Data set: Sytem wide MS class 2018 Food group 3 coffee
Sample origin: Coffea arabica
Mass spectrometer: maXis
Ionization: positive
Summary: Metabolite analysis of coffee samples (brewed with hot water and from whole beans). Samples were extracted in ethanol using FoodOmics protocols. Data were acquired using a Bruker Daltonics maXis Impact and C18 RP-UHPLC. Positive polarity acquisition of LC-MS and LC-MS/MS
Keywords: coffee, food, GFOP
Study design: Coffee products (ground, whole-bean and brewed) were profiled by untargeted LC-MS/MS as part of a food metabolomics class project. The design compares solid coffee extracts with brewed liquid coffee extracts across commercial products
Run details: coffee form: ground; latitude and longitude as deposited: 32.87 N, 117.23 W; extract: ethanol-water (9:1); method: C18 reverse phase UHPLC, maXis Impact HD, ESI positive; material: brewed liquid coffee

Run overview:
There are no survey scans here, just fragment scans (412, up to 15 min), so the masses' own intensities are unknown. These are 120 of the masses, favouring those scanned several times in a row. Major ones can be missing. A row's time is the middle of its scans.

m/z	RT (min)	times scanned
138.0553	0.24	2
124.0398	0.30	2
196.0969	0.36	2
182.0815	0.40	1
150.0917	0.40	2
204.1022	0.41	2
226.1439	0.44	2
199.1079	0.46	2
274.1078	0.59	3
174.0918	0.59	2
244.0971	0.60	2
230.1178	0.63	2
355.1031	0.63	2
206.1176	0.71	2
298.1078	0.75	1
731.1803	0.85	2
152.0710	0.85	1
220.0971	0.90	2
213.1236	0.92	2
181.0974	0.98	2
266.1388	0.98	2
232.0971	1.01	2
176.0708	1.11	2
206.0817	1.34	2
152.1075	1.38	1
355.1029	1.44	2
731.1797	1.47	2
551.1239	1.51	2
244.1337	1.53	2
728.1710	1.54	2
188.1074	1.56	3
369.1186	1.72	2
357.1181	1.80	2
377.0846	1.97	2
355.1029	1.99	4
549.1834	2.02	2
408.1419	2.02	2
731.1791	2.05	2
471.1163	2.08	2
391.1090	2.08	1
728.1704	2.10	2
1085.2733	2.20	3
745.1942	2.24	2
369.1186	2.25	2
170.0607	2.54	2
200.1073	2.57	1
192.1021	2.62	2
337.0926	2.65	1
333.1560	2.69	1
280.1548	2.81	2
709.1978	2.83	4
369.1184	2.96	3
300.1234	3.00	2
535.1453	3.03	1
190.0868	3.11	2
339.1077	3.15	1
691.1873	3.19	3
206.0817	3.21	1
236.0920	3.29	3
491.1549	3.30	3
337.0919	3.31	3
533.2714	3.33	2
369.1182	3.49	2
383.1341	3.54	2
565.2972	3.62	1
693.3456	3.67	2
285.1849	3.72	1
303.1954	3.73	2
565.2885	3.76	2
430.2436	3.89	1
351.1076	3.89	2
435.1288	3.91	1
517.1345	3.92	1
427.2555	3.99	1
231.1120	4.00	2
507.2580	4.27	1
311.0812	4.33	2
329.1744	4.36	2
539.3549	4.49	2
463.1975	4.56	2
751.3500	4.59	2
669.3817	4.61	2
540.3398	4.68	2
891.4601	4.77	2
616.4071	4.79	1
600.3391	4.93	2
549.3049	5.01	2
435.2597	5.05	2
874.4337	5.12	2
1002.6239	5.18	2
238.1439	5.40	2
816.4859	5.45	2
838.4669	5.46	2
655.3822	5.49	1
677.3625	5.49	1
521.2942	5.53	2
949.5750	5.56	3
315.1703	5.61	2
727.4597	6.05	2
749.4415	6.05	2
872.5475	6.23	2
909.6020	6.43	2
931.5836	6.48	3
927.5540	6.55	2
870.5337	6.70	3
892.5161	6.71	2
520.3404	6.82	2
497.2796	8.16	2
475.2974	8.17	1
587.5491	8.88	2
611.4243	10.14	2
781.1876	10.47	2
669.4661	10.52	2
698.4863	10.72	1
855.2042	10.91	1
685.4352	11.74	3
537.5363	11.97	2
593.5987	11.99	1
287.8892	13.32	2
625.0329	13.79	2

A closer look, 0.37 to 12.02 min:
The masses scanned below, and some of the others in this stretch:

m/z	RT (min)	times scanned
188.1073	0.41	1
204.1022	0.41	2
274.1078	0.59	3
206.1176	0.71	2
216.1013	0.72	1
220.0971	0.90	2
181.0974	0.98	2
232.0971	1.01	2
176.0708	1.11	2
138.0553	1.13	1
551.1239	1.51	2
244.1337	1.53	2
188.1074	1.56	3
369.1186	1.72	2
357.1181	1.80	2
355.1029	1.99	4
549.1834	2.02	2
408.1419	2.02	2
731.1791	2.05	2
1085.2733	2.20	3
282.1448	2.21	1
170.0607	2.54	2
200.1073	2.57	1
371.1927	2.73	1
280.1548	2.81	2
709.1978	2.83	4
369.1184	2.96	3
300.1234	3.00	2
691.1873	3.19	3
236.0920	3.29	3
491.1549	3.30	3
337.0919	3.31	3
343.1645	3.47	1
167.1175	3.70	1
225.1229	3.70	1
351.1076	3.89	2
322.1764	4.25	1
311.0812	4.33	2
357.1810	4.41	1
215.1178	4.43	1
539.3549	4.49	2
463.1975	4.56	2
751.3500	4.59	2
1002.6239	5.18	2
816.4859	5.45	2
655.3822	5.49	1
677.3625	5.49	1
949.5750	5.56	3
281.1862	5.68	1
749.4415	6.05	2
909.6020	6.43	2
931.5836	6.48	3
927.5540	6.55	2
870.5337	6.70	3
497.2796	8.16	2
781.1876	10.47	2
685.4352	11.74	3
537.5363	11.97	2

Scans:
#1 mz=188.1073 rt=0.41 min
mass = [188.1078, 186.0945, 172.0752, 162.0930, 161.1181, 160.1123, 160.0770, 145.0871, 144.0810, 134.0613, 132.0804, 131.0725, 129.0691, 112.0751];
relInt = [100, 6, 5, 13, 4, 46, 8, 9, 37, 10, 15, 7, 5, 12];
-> Tentative composition C12H14NO+. This spectrum alone may not be enough to confirm it. Confidence 0.67.
Annotated peaks: 112.0751 = C6H10NO+ (loss of C6H4) | 131.0725 = C9H9N+• | 132.0804 = C9H10N+ (loss of C3H4O) | 134.0613 = C8H8NO+ (loss of C4H6) | 144.0810 = C10H10N+ (loss of C2H4O) | 160.0770 = C10H10NO+ (loss of C2H4) | 160.1123 = C11H14N+ (loss of CO) | 172.0752 = C11H10NO+ (loss of CH4) | 188.1078 = precursor

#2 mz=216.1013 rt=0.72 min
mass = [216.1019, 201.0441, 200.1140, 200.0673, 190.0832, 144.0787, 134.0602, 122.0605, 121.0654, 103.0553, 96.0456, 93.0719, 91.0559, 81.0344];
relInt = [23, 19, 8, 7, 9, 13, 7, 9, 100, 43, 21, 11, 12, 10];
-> Tentative composition C13H14NO2+. A better scan would help confirm this. Confidence 0.57.
Annotated peaks: 81.0344 = C5H5O+ (loss of C8H9NO) | 96.0456 = C5H6NO+ (loss of C8H8O) | 103.0553 = C8H7+ (loss of C5H7NO2) | 121.0654 = C8H9O+ (loss of C5H5NO) | 122.0605 = C7H8NO+ (loss of C6H6O) | 134.0602 = C8H8NO+ (loss of C5H6O) | 216.1019 = precursor

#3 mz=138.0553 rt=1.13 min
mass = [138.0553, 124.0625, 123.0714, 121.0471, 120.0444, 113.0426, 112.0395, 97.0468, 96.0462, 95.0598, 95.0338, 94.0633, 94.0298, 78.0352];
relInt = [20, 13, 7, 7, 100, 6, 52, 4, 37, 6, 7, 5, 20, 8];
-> Tentative composition C7H8NO2+. This spectrum alone may not be enough to confirm it. Confidence 0.65.
Annotated peaks: 94.0298 = C5H4NO+ (loss of C2H4O) | 112.0395 = C5H6NO2+ (loss of C2H2) | 120.0444 = C7H6NO+ (loss of H2O) | 138.0553 = precursor

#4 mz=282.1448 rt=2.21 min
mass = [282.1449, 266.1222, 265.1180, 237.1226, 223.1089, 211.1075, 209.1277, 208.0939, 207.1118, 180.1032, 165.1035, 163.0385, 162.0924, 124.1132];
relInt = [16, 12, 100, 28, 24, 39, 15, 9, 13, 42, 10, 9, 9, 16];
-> Tentative composition C13H20N3O4+. Confidence 0.82.
Annotated peaks: 124.1132 = C8H14N+ (loss of C5H6N2O4) | 162.0924 = C10H12NO+ (loss of C3H8N2O3) | 165.1035 = C9H13N2O+ (loss of C4H7NO3) | 180.1032 = C10H14NO2+ (loss of C3H6N2O2) | 211.1075 = C10H15N2O3+ (loss of C3H5NO) | 223.1089 = C11H15N2O3+ (loss of C2H5NO) | 265.1180 = C13H17N2O4+ (loss of NH3) | 282.1449 = precursor

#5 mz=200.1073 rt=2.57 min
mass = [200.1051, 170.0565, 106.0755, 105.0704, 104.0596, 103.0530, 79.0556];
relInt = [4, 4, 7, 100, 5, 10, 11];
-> Tentative composition C13H14NO+. This spectrum alone may not be enough to confirm it. Confidence 0.84.
Annotated peaks: 105.0704 = C8H9+ (loss of C5H5NO)

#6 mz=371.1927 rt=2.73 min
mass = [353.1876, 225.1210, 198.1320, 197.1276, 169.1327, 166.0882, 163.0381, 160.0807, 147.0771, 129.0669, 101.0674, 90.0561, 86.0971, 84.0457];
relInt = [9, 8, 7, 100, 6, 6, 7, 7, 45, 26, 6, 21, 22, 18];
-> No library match. Formula: undetermined. By mass alone: 147.0771 C5H11N2O3+, 86.0971 C5H12N+. Commonly read as 86.0971 (leucine or isoleucine immonium), though other structures fit.

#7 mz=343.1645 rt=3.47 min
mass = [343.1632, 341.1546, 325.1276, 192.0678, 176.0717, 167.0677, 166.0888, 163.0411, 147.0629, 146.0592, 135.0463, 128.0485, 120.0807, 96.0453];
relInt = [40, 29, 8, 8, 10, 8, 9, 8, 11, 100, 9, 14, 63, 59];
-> Tentative composition C19H23N2O4+. A better scan would help confirm this.

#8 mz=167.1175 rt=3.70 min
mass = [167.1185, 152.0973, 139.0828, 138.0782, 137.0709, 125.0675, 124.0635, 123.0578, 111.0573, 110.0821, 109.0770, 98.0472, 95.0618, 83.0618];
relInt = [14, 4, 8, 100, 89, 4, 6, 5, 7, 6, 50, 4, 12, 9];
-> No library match. Formula: undetermined. By mass alone: 138.0782 C5H8N5+, 137.0709 C7H9N2O+.

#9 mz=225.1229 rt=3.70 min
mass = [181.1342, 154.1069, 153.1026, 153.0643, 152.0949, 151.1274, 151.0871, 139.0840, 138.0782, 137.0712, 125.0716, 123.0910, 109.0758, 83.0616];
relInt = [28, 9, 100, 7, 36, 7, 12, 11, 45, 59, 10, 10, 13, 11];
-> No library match. Formula: undetermined. Losses from the precursor: CO2 to 181.1342. By mass alone: 153.1026 C8H13N2O+, 151.0871 C8H11N2O+, 138.0782 C5H8N5+, 137.0712 C7H9N2O+, 125.0716 C6H9N2O+.

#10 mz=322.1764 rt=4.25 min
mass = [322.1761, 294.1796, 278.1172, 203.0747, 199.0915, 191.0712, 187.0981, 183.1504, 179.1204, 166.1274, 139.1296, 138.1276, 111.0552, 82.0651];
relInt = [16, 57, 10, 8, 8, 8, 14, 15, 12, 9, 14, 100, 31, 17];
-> Tentative composition C16H24N3O4+. Confidence 0.56.
Annotated peaks: 82.0651 = C5H8N+ | 111.0552 = C5H7N2O+ | 138.1276 = C9H16N+ (loss of C7H8N2O4) | 183.1504 = C10H19N2O+ (loss of C6H5NO3) | 191.0712 = C11H11O3+ (loss of C5H13N3O) | 322.1761 = precursor

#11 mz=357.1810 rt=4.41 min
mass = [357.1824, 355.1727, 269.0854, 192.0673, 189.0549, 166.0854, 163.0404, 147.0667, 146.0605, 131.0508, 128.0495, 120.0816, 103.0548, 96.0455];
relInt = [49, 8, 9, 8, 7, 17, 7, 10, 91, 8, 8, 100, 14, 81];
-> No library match. Formula: undetermined. By mass alone: 128.0495 C9H6N+, 103.0548 C8H7+.

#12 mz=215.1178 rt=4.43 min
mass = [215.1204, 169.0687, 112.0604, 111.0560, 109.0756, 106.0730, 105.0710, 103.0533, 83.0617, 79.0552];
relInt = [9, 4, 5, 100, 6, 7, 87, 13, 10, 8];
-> Tentative composition C13H15N2O+. This spectrum alone may not be enough to confirm it. Confidence 0.67.
Annotated peaks: 79.0552 = C6H7+ (loss of C7H8N2O) | 105.0710 = C8H9+ (loss of C5H6N2O) | 109.0756 = C6H9N2+ (loss of C7H6O) | 111.0560 = C5H7N2O+ (loss of C8H8) | 215.1204 = precursor

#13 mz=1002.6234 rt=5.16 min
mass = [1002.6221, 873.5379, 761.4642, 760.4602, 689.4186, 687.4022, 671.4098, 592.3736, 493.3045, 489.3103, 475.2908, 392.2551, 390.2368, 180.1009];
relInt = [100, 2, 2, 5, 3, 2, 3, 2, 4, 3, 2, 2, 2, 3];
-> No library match. Formula: undetermined.

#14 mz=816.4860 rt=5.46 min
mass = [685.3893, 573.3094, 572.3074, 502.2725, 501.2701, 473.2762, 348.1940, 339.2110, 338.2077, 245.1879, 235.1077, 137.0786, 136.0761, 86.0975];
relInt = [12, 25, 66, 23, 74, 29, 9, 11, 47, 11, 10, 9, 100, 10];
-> C41H66N7O10+; most likely C41H65N7O10 as [M+H]+. No structure assigned. Confidence 0.75.
Annotated peaks: 86.0975 = C5H12N+ | 136.0761 = C8H10NO+ | 235.1077 = C12H15N2O3+ | 338.2077 = C17H28N3O4+ | 348.1940 = C19H22N7+ | 501.2701 = C25H41O10+ | 572.3074 = C26H44N4O10+•

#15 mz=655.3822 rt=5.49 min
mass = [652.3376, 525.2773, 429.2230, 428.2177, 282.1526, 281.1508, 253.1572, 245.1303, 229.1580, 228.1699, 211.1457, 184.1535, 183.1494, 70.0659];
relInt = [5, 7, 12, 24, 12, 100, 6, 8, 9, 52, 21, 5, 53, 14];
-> C34H51N6O7+; most likely C34H50N6O7 as [M+H]+. No structure assigned. Confidence 0.85.
Annotated peaks: 70.0659 = C4H8N+ | 183.1494 = C10H19N2O+ | 428.2177 = C21H28N6O4+•

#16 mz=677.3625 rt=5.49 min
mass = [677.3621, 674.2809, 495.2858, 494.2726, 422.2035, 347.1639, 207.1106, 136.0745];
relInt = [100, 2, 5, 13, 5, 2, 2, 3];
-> Elutes with scan 15, and the two masses fit one molecule, C34H50N6O7, as [M+H]+ there and [M+Na]+ here. That would make the ion C34H50N6NaO7+.
Annotated peaks: 207.1106 = C9H16N2NaO2+ | 347.1639 = C21H21N3O2+• | 494.2726 = C22H39N4NaO7+• | 677.3621 = precursor

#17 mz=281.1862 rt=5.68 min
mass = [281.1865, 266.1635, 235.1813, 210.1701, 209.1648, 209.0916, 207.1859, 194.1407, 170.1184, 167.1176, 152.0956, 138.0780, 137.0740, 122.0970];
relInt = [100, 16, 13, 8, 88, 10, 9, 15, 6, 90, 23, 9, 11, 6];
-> C15H25N2O3+; most likely C15H24N2O3 as [M+H]+. No structure assigned. Confidence 0.85.
Annotated peaks: 122.0970 = C8H12N+ (loss of C7H13NO3) | 152.0956 = C8H12N2O+• | 167.1176 = C9H15N2O+ (loss of C6H10O2) | 170.1184 = C9H16NO2+ (loss of C6H9NO) | 207.1859 = C13H23N2+ (loss of C2H2O3) | 209.0916 = C10H13N2O3+ (loss of C5H12) | 209.1648 = C12H21N2O+ (loss of C3H4O2) | 235.1813 = C14H23N2O+ (loss of CH2O2) | 266.1635 = C14H22N2O3+• | 281.1865 = precursor

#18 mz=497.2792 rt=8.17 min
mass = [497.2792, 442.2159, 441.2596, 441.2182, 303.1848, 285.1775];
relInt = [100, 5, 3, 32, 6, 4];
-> C28H43NaO4P+; most likely C28H43O4P as [M+Na]+. No structure assigned. Confidence 0.84. Class: Organic phosphoric acids and derivatives. Another ion of the same compound would help confirm this.
Annotated peaks: 441.2182 = C24H35NaO4P+ (loss of C4H8) | 497.2792 = precursor

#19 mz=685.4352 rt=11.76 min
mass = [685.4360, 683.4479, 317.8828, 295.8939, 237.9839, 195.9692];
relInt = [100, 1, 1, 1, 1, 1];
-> The ion is C42H63NaO4P+. Another ion of the same compound would help confirm this.

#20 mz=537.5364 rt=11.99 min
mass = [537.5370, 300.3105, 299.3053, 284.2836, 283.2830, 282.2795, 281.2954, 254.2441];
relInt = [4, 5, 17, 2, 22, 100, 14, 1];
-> [M+H]+ of C34H68N2O2; a weak lead is N-[2-(hexadecanoylamino)ethyl]hexadecanamide, CCCCCCCCCCCCCCCC(=O)NCCNC(=O)CCCCCCCCCCCCCCC or something close to it. Confidence 0.68.
Annotated peaks: 281.2954 = C18H37N2+ | 282.2795 = C18H36NO+ | 537.5370 = precursor

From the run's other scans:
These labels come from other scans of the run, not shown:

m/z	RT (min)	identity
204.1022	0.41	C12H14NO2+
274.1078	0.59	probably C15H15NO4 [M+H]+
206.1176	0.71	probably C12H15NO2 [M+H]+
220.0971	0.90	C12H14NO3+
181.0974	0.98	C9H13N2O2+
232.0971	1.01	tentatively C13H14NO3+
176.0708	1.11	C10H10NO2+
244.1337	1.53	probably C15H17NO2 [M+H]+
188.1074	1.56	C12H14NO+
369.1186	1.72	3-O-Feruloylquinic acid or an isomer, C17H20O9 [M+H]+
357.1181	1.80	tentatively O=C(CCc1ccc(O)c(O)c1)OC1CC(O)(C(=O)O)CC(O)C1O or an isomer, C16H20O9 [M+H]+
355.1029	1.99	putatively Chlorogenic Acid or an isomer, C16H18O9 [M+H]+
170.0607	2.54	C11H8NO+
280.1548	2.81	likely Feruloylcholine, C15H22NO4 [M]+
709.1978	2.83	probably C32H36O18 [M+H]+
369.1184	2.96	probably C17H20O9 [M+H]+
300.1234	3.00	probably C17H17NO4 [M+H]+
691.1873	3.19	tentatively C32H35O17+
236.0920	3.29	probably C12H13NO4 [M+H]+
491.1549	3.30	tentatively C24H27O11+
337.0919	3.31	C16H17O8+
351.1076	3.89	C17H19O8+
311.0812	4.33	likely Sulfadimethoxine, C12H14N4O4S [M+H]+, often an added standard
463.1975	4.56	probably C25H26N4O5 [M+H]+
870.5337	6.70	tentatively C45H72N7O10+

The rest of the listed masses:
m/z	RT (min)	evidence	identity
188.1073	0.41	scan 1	tentatively C12H14NO+
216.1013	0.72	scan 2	tentatively C13H14NO2+
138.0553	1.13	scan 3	tentatively C7H8NO2+
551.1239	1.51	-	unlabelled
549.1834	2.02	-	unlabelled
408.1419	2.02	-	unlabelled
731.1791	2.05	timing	probably [2M+Na]+ of the molecule that gives 355.1029 (putatively Chlorogenic Acid or an isomer)
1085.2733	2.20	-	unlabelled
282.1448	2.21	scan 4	tentatively C13H20N3O4+
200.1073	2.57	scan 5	tentatively C13H14NO+
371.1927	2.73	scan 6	unlabelled
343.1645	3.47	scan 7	tentatively C19H23N2O4+
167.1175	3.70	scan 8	unlabelled
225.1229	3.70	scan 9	unlabelled
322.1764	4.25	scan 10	tentatively C16H24N3O4+
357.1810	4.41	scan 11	unlabelled
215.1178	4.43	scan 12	tentatively C13H15N2O+
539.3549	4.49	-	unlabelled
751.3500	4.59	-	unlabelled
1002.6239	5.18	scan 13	unlabelled
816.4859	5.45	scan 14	probably C41H65N7O10 [M+H]+
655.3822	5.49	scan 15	probably C34H50N6O7 [M+H]+
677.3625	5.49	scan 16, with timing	probably [M+Na]+ of the molecule that gives 655.3822 (C34H50N6O7)
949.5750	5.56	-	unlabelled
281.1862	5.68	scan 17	probably C15H24N2O3 [M+H]+
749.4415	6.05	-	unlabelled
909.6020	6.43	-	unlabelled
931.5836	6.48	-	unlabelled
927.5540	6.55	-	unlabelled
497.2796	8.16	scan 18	probably C28H43O4P [M+Na]+
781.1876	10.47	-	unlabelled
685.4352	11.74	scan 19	probably C42H63NaO4P+
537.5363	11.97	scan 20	tentatively N-[2-(hexadecanoylamino)ethyl]hexadecanamide or an isomer, C34H68N2O2 [M+H]+, usually a lab contaminant

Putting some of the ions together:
- At 1.99 min, 2 masses probably come from one molecule, putatively Chlorogenic Acid or an isomer (C16H18O9): 355.1029 [M+H]+ and 731.1791 [2M+Na]+.
- At 5.49 min, 2 masses probably come from one molecule, C34H50N6O7: 655.3822 [M+H]+ and 677.3625 [M+Na]+.